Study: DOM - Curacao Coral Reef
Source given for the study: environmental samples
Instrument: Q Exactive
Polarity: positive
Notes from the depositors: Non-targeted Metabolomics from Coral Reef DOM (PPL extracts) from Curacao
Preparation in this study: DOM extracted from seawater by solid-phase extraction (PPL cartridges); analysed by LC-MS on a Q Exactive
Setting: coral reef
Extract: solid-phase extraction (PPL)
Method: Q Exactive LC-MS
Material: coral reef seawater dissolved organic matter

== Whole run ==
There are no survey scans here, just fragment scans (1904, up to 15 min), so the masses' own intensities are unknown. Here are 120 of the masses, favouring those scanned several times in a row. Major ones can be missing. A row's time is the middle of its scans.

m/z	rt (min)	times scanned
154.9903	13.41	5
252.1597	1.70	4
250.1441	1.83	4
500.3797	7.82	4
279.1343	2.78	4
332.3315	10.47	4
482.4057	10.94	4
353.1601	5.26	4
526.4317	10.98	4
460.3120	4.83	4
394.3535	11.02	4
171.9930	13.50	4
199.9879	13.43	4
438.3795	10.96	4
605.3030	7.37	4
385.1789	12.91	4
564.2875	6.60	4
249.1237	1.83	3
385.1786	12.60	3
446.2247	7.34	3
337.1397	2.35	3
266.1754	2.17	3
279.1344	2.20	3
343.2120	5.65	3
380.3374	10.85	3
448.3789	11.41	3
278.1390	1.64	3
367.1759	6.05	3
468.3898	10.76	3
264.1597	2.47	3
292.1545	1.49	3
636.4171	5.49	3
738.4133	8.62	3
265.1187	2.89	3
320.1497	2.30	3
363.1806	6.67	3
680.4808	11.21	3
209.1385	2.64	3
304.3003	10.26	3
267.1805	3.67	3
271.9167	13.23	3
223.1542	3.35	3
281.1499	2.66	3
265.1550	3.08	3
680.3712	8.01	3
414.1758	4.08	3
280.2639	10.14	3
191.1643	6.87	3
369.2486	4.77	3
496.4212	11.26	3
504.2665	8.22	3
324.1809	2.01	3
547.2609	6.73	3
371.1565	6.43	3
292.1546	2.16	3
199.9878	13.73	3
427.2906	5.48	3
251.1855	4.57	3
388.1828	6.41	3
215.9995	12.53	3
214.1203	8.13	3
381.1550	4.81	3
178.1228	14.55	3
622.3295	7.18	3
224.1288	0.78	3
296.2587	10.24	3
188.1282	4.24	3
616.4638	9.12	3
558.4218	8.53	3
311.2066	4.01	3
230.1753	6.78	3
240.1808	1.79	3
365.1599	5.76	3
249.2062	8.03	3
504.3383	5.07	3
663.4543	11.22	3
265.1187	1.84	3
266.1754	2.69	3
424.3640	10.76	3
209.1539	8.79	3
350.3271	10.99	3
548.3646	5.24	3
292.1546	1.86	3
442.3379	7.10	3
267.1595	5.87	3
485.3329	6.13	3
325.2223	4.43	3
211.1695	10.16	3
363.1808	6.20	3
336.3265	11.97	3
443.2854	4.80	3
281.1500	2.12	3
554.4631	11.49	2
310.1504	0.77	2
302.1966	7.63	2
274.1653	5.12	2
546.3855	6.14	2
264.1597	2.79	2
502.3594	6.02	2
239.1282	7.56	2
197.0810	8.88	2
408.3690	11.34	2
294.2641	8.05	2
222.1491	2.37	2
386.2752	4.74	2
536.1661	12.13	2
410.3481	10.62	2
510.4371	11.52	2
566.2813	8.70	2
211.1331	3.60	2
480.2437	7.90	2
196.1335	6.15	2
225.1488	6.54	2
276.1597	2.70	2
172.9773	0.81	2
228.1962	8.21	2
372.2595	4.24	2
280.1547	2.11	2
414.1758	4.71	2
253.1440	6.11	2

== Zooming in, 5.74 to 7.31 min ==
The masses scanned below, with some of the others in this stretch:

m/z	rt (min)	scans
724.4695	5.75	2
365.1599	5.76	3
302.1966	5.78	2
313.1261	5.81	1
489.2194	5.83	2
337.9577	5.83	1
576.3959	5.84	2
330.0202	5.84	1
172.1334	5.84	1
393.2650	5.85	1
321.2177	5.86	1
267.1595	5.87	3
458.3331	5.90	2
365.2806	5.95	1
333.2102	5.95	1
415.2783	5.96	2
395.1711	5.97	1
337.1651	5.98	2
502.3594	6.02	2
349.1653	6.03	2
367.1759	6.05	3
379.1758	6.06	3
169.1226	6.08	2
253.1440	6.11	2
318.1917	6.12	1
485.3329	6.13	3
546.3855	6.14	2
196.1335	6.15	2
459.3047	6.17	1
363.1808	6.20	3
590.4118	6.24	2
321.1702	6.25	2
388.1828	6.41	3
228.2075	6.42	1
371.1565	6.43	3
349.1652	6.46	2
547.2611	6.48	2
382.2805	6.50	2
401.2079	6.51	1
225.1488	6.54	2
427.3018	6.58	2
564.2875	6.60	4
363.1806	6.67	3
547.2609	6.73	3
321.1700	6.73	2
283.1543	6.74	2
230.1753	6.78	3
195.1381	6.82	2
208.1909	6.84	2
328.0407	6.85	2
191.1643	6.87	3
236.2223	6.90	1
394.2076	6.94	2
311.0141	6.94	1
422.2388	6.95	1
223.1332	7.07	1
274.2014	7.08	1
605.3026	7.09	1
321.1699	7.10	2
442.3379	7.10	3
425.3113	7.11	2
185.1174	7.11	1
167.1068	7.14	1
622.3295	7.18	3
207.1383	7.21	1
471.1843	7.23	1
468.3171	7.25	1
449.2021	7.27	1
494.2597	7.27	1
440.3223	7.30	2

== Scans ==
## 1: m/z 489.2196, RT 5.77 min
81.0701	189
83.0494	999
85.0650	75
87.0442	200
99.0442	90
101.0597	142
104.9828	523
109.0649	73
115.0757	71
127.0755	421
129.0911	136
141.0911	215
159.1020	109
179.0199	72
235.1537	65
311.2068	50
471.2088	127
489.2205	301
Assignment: Ranked ion formulas (unconfirmed): C20H41O9S2+, score 0.68. Top candidate: [M+H]+ of C20H40O9S2. Under C20H41O9S2+: assigned product ions: 471.2088 C20H39O8S2+, 311.2068 C14H31O7+, 235.1537 C11H23O5+, 179.0199 C6H11O2S2+, 159.1020 C8H15O3+, 141.0911 C8H13O2+, 129.0911 C7H13O2+, 127.0755 C7H11O2+, 115.0757 C6H11O2+, 109.0649 C7H9O+, 101.0597 C5H9O2+, 99.0442 C5H7O2+, 87.0442 C4H7O2+, 85.0650 C5H9O+, 83.0494 C5H7O+, 81.0701 C6H9+. Mass differences fit H2O to 471.2088.

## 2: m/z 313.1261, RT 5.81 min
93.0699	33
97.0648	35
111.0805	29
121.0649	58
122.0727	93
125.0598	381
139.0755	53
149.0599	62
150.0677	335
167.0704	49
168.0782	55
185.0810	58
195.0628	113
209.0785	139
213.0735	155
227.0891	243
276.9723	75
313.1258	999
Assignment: Ion C13H22NaO7+, likely [M+Na]+ of C13H22O7; structure open. Another ion of the same compound would help confirm this.
Fragment ions: 313.1258: C13H22NaO7+ precursor; 227.0891: C9H16NaO5+ loss of C4H6O2; 213.0735: C8H14NaO5+; 209.0785: C9H14NaO4+; 195.0628: C8H12NaO4+; 185.0810: C9H13O4+; 168.0782: C9H12O3+•; 167.0704: C9H11O3+; 150.0677: C9H10O2+•; 149.0599: C9H9O2+; 139.0755: C8H11O2+; 125.0598: C7H9O2+; 122.0727: C8H10O+•; 121.0649: C8H9O+; 111.0805: C7H11O+; 97.0648: C6H9O+; 93.0699: C7H9+

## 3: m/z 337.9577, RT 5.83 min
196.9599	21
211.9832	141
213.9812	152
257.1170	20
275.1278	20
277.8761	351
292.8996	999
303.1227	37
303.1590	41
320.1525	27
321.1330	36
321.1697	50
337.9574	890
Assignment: Ranked ion formulas (unconfirmed): C14H10BrClNO2+, score 0.90. Top candidate: [M+H]+ of C14H9BrClNO2. Mass differences fit C2H7N to 292.8996.

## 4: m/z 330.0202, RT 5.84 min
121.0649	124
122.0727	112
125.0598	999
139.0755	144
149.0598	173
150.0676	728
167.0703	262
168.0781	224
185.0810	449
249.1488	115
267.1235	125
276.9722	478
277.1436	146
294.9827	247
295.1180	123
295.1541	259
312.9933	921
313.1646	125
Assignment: Ranked ion formulas (unconfirmed): C12H13NO6PS+, score 0.48; C13H13ClNO5S+, score 0.48. Mass differences fit NH3 to 312.9933, H2O + NH3 to 294.9827. By mass alone: 125.0598 C7H9O2+, 121.0649 C8H9O+.

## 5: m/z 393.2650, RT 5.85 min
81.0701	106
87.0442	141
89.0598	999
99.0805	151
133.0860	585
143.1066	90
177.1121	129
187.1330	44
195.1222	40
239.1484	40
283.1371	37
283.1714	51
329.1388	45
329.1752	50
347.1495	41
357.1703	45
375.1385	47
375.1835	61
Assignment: Best ion formula, uncertain: C23H37O5+.
Fragment ions: 187.1330: C10H19O3+; 143.1066: C8H15O2+; 99.0805: C6H11O+; 87.0442: C4H7O2+; 81.0701: C6H9+

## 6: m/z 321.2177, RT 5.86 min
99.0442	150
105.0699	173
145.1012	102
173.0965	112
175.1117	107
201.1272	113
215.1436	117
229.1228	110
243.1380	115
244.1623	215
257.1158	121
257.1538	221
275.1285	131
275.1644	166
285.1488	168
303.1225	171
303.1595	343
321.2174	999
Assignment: Reads as calcium adduct ion (CaC12H33N4O3+).

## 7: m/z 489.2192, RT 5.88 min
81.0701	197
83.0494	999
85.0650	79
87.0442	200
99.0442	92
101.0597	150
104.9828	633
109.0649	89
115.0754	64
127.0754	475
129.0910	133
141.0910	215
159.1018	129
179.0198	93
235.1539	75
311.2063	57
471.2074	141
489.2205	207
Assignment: Ranked ion formulas (unconfirmed): C20H41O9S2+, score 0.72. Top candidate: [M+H]+ of C20H40O9S2. Under C20H41O9S2+: assigned ions: 471.2074 C20H39O8S2+, 311.2063 C14H31O7+, 235.1539 C11H23O5+, 179.0198 C6H11O2S2+, 159.1018 C8H15O3+, 141.0910 C8H13O2+, 129.0910 C7H13O2+, 127.0754 C7H11O2+, 115.0754 C6H11O2+, 109.0649 C7H9O+, 101.0597 C5H9O2+, 99.0442 C5H7O2+, 87.0442 C4H7O2+, 85.0650 C5H9O+, 83.0494 C5H7O+, 81.0701 C6H9+. Mass differences fit H2O to 471.2074.

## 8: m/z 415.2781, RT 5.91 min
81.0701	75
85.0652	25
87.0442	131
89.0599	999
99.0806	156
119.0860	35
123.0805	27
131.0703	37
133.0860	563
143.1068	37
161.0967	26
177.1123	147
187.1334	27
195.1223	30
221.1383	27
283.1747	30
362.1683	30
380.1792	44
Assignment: By mass alone: 133.0860 C6H13O3+, 99.0806 C6H11O+, 89.0599 C4H9O2+, 87.0442 C4H7O2+, 81.0701 C6H9+.

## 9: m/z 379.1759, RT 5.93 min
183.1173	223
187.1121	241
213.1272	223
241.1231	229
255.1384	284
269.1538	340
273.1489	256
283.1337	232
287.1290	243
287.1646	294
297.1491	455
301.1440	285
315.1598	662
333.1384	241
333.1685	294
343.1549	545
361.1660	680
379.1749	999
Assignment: Ion C20H27O7+, likely [M+H]+ of C20H26O7; structure open.
Fragment ions: 379.1749: C20H27O7+ precursor; 343.1549: C20H23O5+ loss of 2 H2O; 315.1598: C19H23O4+ loss of CH2O2 + H2O; 301.1440: C18H21O4+ loss of C2H6O3; 297.1491: C19H21O3+; 287.1646: C18H23O3+ loss of C2H4O4; 283.1337: C18H19O3+; 273.1489: C17H21O3+; 269.1538: C18H21O2+; 255.1384: C17H19O2+; 241.1231: C16H17O2+; 213.1272: C15H17O+; 187.1121: C13H15O+; 183.1173: C14H15+

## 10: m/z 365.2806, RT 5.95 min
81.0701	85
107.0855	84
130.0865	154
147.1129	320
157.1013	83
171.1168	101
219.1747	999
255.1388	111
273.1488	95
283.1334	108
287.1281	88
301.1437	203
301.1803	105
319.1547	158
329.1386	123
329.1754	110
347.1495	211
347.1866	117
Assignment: Best ion formula, uncertain: C21H37N2O3+.
Fragment ions: 219.1747: C15H23O+; 171.1168: C13H15+; 157.1013: C12H13+; 147.1129: C6H15N2O2+; 130.0865: C6H12NO2+; 107.0855: C8H11+; 81.0701: C6H9+

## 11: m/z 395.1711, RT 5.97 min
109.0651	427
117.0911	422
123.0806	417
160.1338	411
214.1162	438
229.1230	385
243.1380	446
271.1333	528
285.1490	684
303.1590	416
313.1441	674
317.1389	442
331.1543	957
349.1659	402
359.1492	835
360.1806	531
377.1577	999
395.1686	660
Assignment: Ion C20H27O8+, likely [M+H]+ of C20H26O8; structure open.
Fragment ions: 395.1686: C20H27O8+ precursor; 359.1492: C20H23O6+ loss of 2 H2O; 331.1543: C19H23O5+ loss of CH2O2 + H2O; 317.1389: C18H21O5+ loss of C2H6O3; 313.1441: C19H21O4+; 303.1590: C18H23O4+ loss of C2H4O4; 285.1490: C18H21O3+; 271.1333: C17H19O3+; 243.1380: C16H19O2+; 229.1230: C15H17O2+; 123.0806: C8H11O+; 117.0911: C6H13O2+; 109.0651: C7H9O+

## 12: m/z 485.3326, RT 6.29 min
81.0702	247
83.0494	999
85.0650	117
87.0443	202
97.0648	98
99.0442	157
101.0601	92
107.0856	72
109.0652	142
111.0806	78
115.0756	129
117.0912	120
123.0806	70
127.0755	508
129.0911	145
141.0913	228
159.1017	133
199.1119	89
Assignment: Ion C23H49O10+, likely [M+H]+ of C23H48O10; structure open. Likely class: Organooxygen compounds.
Fragment ions: 199.1119: C14H15O+; 159.1017: C8H15O3+; 141.0913: C8H13O2+; 129.0911: C7H13O2+; 127.0755: C7H11O2+; 123.0806: C8H11O+; 117.0912: C6H13O2+; 115.0756: C6H11O2+; 111.0806: C7H11O+; 109.0652: C7H9O+; 107.0856: C8H11+; 101.0601: C5H9O2+; 99.0442: C5H7O2+; 97.0648: C6H9O+; 87.0443: C4H7O2+; 85.0650: C5H9O+; 83.0494: C5H7O+; 81.0702: C6H9+

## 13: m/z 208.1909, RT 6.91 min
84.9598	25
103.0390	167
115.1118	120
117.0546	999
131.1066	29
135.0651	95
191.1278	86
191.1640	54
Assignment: Ion C10H26NO3+, likely [M+NH4]+ of C10H22O3; structure open. Much of the strong signal is not assigned to this ion.

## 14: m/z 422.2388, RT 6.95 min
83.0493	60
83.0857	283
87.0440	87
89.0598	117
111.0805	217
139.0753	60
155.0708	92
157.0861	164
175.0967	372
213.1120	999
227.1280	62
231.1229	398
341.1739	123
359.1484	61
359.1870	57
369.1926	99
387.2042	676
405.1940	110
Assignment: Best ion formula, uncertain: C19H36NO9+.
Fragment ions: 231.1229: C11H19O5+; 227.1280: C12H19O4+; 213.1120: C11H17O4+; 175.0967: C8H15O4+; 157.0861: C8H13O3+; 155.0708: C8H11O3+; 139.0753: C8H11O2+; 111.0805: C7H11O+; 89.0598: C4H9O2+; 87.0440: C4H7O2+; 83.0857: C6H11+; 83.0493: C5H7O+

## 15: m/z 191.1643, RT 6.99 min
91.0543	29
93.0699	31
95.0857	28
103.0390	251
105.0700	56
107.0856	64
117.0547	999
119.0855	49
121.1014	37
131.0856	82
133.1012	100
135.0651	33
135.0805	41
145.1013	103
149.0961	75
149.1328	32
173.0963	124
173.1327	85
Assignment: Comes out with scan 13, and the two masses fit one molecule, C10H22O3, as [M+NH4]+ there and [M+H]+ here. The ion is then C10H23O3+.

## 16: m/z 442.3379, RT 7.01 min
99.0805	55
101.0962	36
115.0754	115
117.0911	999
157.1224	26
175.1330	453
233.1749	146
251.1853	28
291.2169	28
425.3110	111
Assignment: [M+NH4]+ of C21H44O8, probably PPG (7), CC(O)COC(C)COC(C)COC(C)COC(C)COC(C)COC(C)CO.
Fragment ions: 425.3110: C21H45O8+ loss of NH3; 233.1749: C12H25O4+; 175.1330: C9H19O3+; 117.0911: C6H13O2+; 115.0754: C6H11O2+; 99.0805: C6H11O+
Possible structures for C21H44O8 [M+NH4]+ (probability): PPG (7), CC(O)COC(C)COC(C)COC(C)COC(C)COC(C)COC(C)CO: 0.76; CC(O)COCC(C)OCC(C)OCC(C)OCC(C)OCC(C)OCC(C)O: 0.04; not listed: 0.20

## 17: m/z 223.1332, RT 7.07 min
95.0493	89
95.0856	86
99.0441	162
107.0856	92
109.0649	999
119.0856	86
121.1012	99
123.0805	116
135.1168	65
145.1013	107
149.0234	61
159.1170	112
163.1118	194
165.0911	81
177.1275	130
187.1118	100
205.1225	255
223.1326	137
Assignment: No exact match. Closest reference: Rupestonic acid, C=C(C(=O)O)C1CCC(C)C2CC(=O)C(C)=C2C1 ([M+H]+ 249.1485), shifted by -26.0157 (-C2H2). Likely C13H18O3, observed as [M+H]+. Treat the relationship as a lead only.
Fragment ions: 223.1326: C13H19O3+ precursor; 205.1225: C13H17O2+ loss of H2O; 187.1118: C13H15O+ loss of 2 H2O; 177.1275: C12H17O+ loss of CH2O2; 163.1118: C11H15O+ loss of C2H4O2; 159.1170: C12H15+ loss of CH2O2 + H2O; 145.1013: C11H13+ loss of C2H6O3; 135.1168: C10H15+ loss of C3H4O3; 123.0805: C8H11O+; 121.1012: C9H13+; 119.0856: C9H11+; 109.0649: C7H9O+; 107.0856: C8H11+; 95.0856: C7H11+; 95.0493: C6H7O+

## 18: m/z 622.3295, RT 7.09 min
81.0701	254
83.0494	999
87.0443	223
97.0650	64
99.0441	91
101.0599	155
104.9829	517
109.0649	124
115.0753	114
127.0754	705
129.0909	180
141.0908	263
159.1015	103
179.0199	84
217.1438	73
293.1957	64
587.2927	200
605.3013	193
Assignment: Mass differences fit NH3 to 605.3013, H2O + NH3 to 587.2927. By mass alone: 159.1015 C8H15O3+, 141.0908 C8H13O2+, 129.0909 C7H13O2+, 127.0754 C7H11O2+, 115.0753 C6H11O2+, 109.0649 C7H9O+, 101.0599 C5H9O2+, 99.0441 C5H7O2+, 97.0650 C6H9O+, 87.0443 C4H7O2+, 83.0494 C5H7O+, 81.0701 C6H9+.

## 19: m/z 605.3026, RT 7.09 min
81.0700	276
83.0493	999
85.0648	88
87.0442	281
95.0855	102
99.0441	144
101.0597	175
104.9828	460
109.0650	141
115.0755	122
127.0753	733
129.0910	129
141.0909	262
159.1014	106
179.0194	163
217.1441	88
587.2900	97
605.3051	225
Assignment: Ranked ion formulas (unconfirmed): C26H53O11S2+, score 0.13. By mass alone: 159.1014 C8H15O3+, 141.0909 C8H13O2+, 129.0910 C7H13O2+, 127.0753 C7H11O2+, 115.0755 C6H11O2+, 109.0650 C7H9O+, 101.0597 C5H9O2+, 99.0441 C5H7O2+, 95.0855 C7H11+, 87.0442 C4H7O2+, 85.0648 C5H9O+, 83.0493 C5H7O+, 81.0700 C6H9+.

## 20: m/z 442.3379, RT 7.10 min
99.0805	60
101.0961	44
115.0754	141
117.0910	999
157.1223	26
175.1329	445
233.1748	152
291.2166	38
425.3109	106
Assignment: [M+NH4]+ of C21H44O8, probably PPG (7), CC(O)COC(C)COC(C)COC(C)COC(C)COC(C)COC(C)CO. Likely class: Organooxygen compounds.
Fragment ions: 425.3109: C21H45O8+ loss of NH3; 233.1748: C12H25O4+; 175.1329: C9H19O3+; 117.0910: C6H13O2+; 115.0754: C6H11O2+; 101.0961: C6H13O+; 99.0805: C6H11O+
Possible structures for C21H44O8 [M+NH4]+ (probability): PPG (7), CC(O)COC(C)COC(C)COC(C)COC(C)COC(C)COC(C)CO: 0.76; CC(O)COCC(C)OCC(C)OCC(C)OCC(C)OCC(C)OCC(C)O: 0.04; not listed: 0.20

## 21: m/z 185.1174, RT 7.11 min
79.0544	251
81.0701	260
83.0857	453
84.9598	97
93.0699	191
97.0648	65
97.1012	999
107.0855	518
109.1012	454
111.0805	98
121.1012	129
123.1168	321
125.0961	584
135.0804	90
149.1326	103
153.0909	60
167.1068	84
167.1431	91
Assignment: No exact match. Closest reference: Brassylic acid, O=C(O)CCCCCCCCCCCC(=O)O ([M+H-H2O]+ 227.1642), shifted by -42.0470 (-C3H6). Ion formula C10H17O3+. The formula is firmer than the structure.
Fragment ions: 167.1068: C10H15O2+ loss of H2O; 125.0961: C8H13O+ loss of C2H4O2; 123.1168: C9H15+ loss of CH2O3; 121.1012: C9H13+ loss of CH2O2 + H2O; 111.0805: C7H11O+ loss of C3H6O2; 109.1012: C8H13+ loss of C2H4O3; 107.0855: C8H11+ loss of C2H6O3; 97.1012: C7H13+ loss of C3H4O3; 97.0648: C6H9O+ loss of C4H8O2; 93.0699: C7H9+ loss of C3H8O3; 83.0857: C6H11+; 81.0701: C6H9+; 79.0544: C6H7+

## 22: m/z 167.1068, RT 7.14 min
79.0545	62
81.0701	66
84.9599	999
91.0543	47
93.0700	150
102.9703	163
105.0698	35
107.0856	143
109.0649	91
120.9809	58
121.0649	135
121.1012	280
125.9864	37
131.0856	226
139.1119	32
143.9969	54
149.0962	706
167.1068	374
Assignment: The ion is C10H15O2+.
Fragment ions: 167.1068: C10H15O2+ precursor; 149.0962: C10H13O+ loss of H2O; 131.0856: C10H11+ loss of 2 H2O; 121.1012: C9H13+ loss of CH2O2; 121.0649: C8H9O+ loss of C2H6O; 109.0649: C7H9O+ loss of C3H6O; 107.0856: C8H11+ loss of C2H4O2; 93.0700: C7H9+ loss of C3H6O2; 91.0543: C7H7+ loss of C3H8O2; 81.0701: C6H9+ loss of C4H6O2; 79.0545: C6H7+ loss of C4H8O2

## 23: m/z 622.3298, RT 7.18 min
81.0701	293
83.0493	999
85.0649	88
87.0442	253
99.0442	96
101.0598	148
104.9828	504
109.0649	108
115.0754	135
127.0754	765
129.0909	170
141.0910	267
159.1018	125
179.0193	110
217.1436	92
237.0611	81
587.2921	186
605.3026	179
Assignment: Mass differences fit NH3 to 605.3026, H2O + NH3 to 587.2921. By mass alone: 159.1018 C8H15O3+, 141.0910 C8H13O2+, 129.0909 C7H13O2+, 127.0754 C7H11O2+, 115.0754 C6H11O2+, 109.0649 C7H9O+, 101.0598 C5H9O2+, 99.0442 C5H7O2+, 87.0442 C4H7O2+, 85.0649 C5H9O+, 83.0493 C5H7O+, 81.0701 C6H9+.

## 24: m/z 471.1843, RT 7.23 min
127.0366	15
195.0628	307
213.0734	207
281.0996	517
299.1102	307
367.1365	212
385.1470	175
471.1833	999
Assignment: [M+Na]+ of C20H32O11, probably CC(O)CC(=O)OC(C)CC(=O)OC(C)CC(=O)OC(C)CC(=O)OC(C)CC(=O)O.
Fragment ions: 471.1833: C20H32NaO11+ precursor; 385.1470: C16H26NaO9+ loss of C4H6O2; 367.1365: C16H24NaO8+; 299.1102: C12H20NaO7+; 281.0996: C12H18NaO6+; 213.0734: C8H14NaO5+; 195.0628: C8H12NaO4+
Possible structures for C20H32O11 [M+Na]+ (probability): CC(O)CC(=O)OC(C)CC(=O)OC(C)CC(=O)OC(C)CC(=O)OC(C)CC(=O)O: 0.78; not listed: 0.22

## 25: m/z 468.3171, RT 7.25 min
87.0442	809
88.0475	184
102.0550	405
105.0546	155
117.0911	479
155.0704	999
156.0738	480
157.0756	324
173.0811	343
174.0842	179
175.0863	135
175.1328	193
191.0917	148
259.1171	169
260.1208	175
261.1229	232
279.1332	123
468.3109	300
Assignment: By mass alone: 173.0811 C8H13O4+, 157.0756 C10H9N2+, 155.0704 C8H11O3+, 117.0911 C6H13O2+, 105.0546 C4H9O3+, 102.0550 C4H8NO2+, 87.0442 C4H7O2+.

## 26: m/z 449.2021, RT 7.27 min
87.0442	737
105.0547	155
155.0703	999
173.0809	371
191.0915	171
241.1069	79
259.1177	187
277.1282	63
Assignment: Elutes with scan 24, and together they fit one molecule, C20H32O11, as [M+Na]+ there and [M+H]+ here. That would make the ion C20H33O11+.
Fragment ions: 277.1282: C12H21O7+; 259.1177: C12H19O6+; 241.1069: C12H17O5+; 191.0915: C8H15O5+; 173.0809: C8H13O4+; 155.0703: C8H11O3+; 105.0547: C4H9O3+; 87.0442: C4H7O2+

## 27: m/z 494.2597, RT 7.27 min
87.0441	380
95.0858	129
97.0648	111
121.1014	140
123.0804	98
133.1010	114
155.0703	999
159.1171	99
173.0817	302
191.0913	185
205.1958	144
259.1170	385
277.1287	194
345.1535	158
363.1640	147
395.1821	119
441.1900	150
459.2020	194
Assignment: Ion C22H40NO11+, likely [M+NH4]+ of C22H36O11; structure open.
Fragment ions: 363.1640: C16H27O9+; 345.1535: C16H25O8+; 277.1287: C12H21O7+; 259.1170: C12H19O6+; 205.1958: C15H25+; 191.0913: C8H15O5+; 173.0817: C8H13O4+; 159.1171: C12H15+; 155.0703: C8H11O3+; 133.1010: C10H13+; 123.0804: C8H11O+; 121.1014: C9H13+; 97.0648: C6H9O+; 95.0858: C7H11+; 87.0441: C4H7O2+
Possible structures for C22H36O11 [M+NH4]+ (probability): CCOC(=O)CC(C)OC(=O)CC(C)OC(=O)CC(C)OC(=O)CC(C)OC(=O)CC(C)O (in silico): 0.13; not listed: 0.87

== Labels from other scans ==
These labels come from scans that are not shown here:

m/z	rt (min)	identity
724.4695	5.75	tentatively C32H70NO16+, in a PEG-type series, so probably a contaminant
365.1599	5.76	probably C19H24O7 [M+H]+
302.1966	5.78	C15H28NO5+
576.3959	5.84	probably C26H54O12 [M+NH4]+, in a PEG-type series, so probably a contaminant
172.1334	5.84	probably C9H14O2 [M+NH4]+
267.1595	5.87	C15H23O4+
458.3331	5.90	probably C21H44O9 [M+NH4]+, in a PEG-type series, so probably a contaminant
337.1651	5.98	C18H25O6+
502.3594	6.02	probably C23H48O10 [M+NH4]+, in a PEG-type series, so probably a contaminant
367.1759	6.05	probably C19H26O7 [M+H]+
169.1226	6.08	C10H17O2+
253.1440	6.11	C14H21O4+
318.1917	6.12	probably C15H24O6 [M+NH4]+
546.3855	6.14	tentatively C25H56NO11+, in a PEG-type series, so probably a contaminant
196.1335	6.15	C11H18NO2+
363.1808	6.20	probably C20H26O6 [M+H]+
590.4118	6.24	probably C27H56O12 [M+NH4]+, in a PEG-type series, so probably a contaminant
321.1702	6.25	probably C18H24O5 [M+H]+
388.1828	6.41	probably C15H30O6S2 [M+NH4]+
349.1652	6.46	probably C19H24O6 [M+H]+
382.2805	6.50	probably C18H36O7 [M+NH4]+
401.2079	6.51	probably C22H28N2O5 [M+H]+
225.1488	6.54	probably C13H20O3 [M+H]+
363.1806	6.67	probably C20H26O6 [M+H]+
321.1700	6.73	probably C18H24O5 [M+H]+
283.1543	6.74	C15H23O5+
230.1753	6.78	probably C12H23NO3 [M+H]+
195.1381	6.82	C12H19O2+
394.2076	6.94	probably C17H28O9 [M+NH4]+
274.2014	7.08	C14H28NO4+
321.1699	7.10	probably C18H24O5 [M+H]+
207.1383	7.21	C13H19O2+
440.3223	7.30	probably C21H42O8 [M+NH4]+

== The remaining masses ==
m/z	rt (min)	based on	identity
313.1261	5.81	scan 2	probably C13H22O7 [M+Na]+
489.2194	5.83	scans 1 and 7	unassigned
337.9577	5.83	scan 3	unassigned
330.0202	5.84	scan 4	unassigned
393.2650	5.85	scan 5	tentatively C23H37O5+, in a PEG-type series, so probably a contaminant
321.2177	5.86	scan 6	probably a calcium adduct ion
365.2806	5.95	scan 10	tentatively C21H37N2O3+
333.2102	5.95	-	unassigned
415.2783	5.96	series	probably a PEG-type polymer or detergent, in a series 44.026 Da apart in neutral mass
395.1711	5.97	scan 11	probably C20H26O8 [M+H]+
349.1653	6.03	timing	probably [M+H-H2O]+ of the molecule that gives 367.1759 (C19H26O7)
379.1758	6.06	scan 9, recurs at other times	probably C20H26O7 [M+H]+ (perhaps background, or a peak's tail)
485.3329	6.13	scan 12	probably C23H48O10 [M+H]+
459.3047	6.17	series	probably a PEG-type polymer or detergent, in a series 44.026 Da apart in neutral mass
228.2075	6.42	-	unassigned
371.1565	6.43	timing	probably [M+H]+ of the molecule that gives 388.1828 (C15H30O6S2)
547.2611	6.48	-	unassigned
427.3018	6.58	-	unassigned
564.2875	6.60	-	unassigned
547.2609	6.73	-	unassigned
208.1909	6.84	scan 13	probably C10H22O3 [M+NH4]+ (the spectrum may be mixed)
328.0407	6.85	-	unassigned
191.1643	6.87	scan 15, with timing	probably [M+H]+ of the molecule that gives 208.1909 (C10H22O3)
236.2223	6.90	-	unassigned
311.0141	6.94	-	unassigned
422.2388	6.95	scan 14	tentatively C19H36NO9+
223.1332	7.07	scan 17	probably C13H18O3 [M+H]+
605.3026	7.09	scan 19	unassigned
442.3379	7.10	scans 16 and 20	likely PPG (7), C21H44O8 [M+NH4]+, usually a lab contaminant
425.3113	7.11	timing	probably [M+H]+ of the molecule that gives 442.3379 (likely PPG (7)), usually a lab contaminant
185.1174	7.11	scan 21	C10H17O3+
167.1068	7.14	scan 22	C10H15O2+
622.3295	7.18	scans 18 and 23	unassigned
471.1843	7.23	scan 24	likely CC(O)CC(=O)OC(C)CC(=O)OC(C)CC(=O)OC(C)CC(=O)OC(C)CC(=O)O, C20H32O11 [M+Na]+
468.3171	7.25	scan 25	unassigned
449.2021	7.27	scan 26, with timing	probably [M+H]+ of the molecule that gives 471.1843 (C20H32O11)
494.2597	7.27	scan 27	probably C22H36O11 [M+NH4]+

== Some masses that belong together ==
- At 6.05 min, 2 masses probably come from one molecule, C19H26O7: 367.1759 [M+H]+ and 349.1653 [M+H-H2O]+.
- At 6.41 min, 2 masses probably come from one molecule, C15H30O6S2: 388.1828 [M+NH4]+ and 371.1565 [M+H]+.
- At 6.84 min, 2 masses probably come from one molecule, C10H22O3: 208.1909 [M+NH4]+ and 191.1643 [M+H]+.
- At 7.10 min, 2 masses probably come from one molecule, likely PPG (7) (C21H44O8), usually a lab contaminant: 442.3379 [M+NH4]+ and 425.3113 [M+H]+.
- At 7.23 min, 2 masses probably come from one molecule, likely CC(O)CC(=O)OC(C)CC(=O)OC(C)CC(=O)OC(C)CC(=O)OC(C)CC(=O)O (C20H32O11): 471.1843 [M+Na]+ and 449.2021 [M+H]+.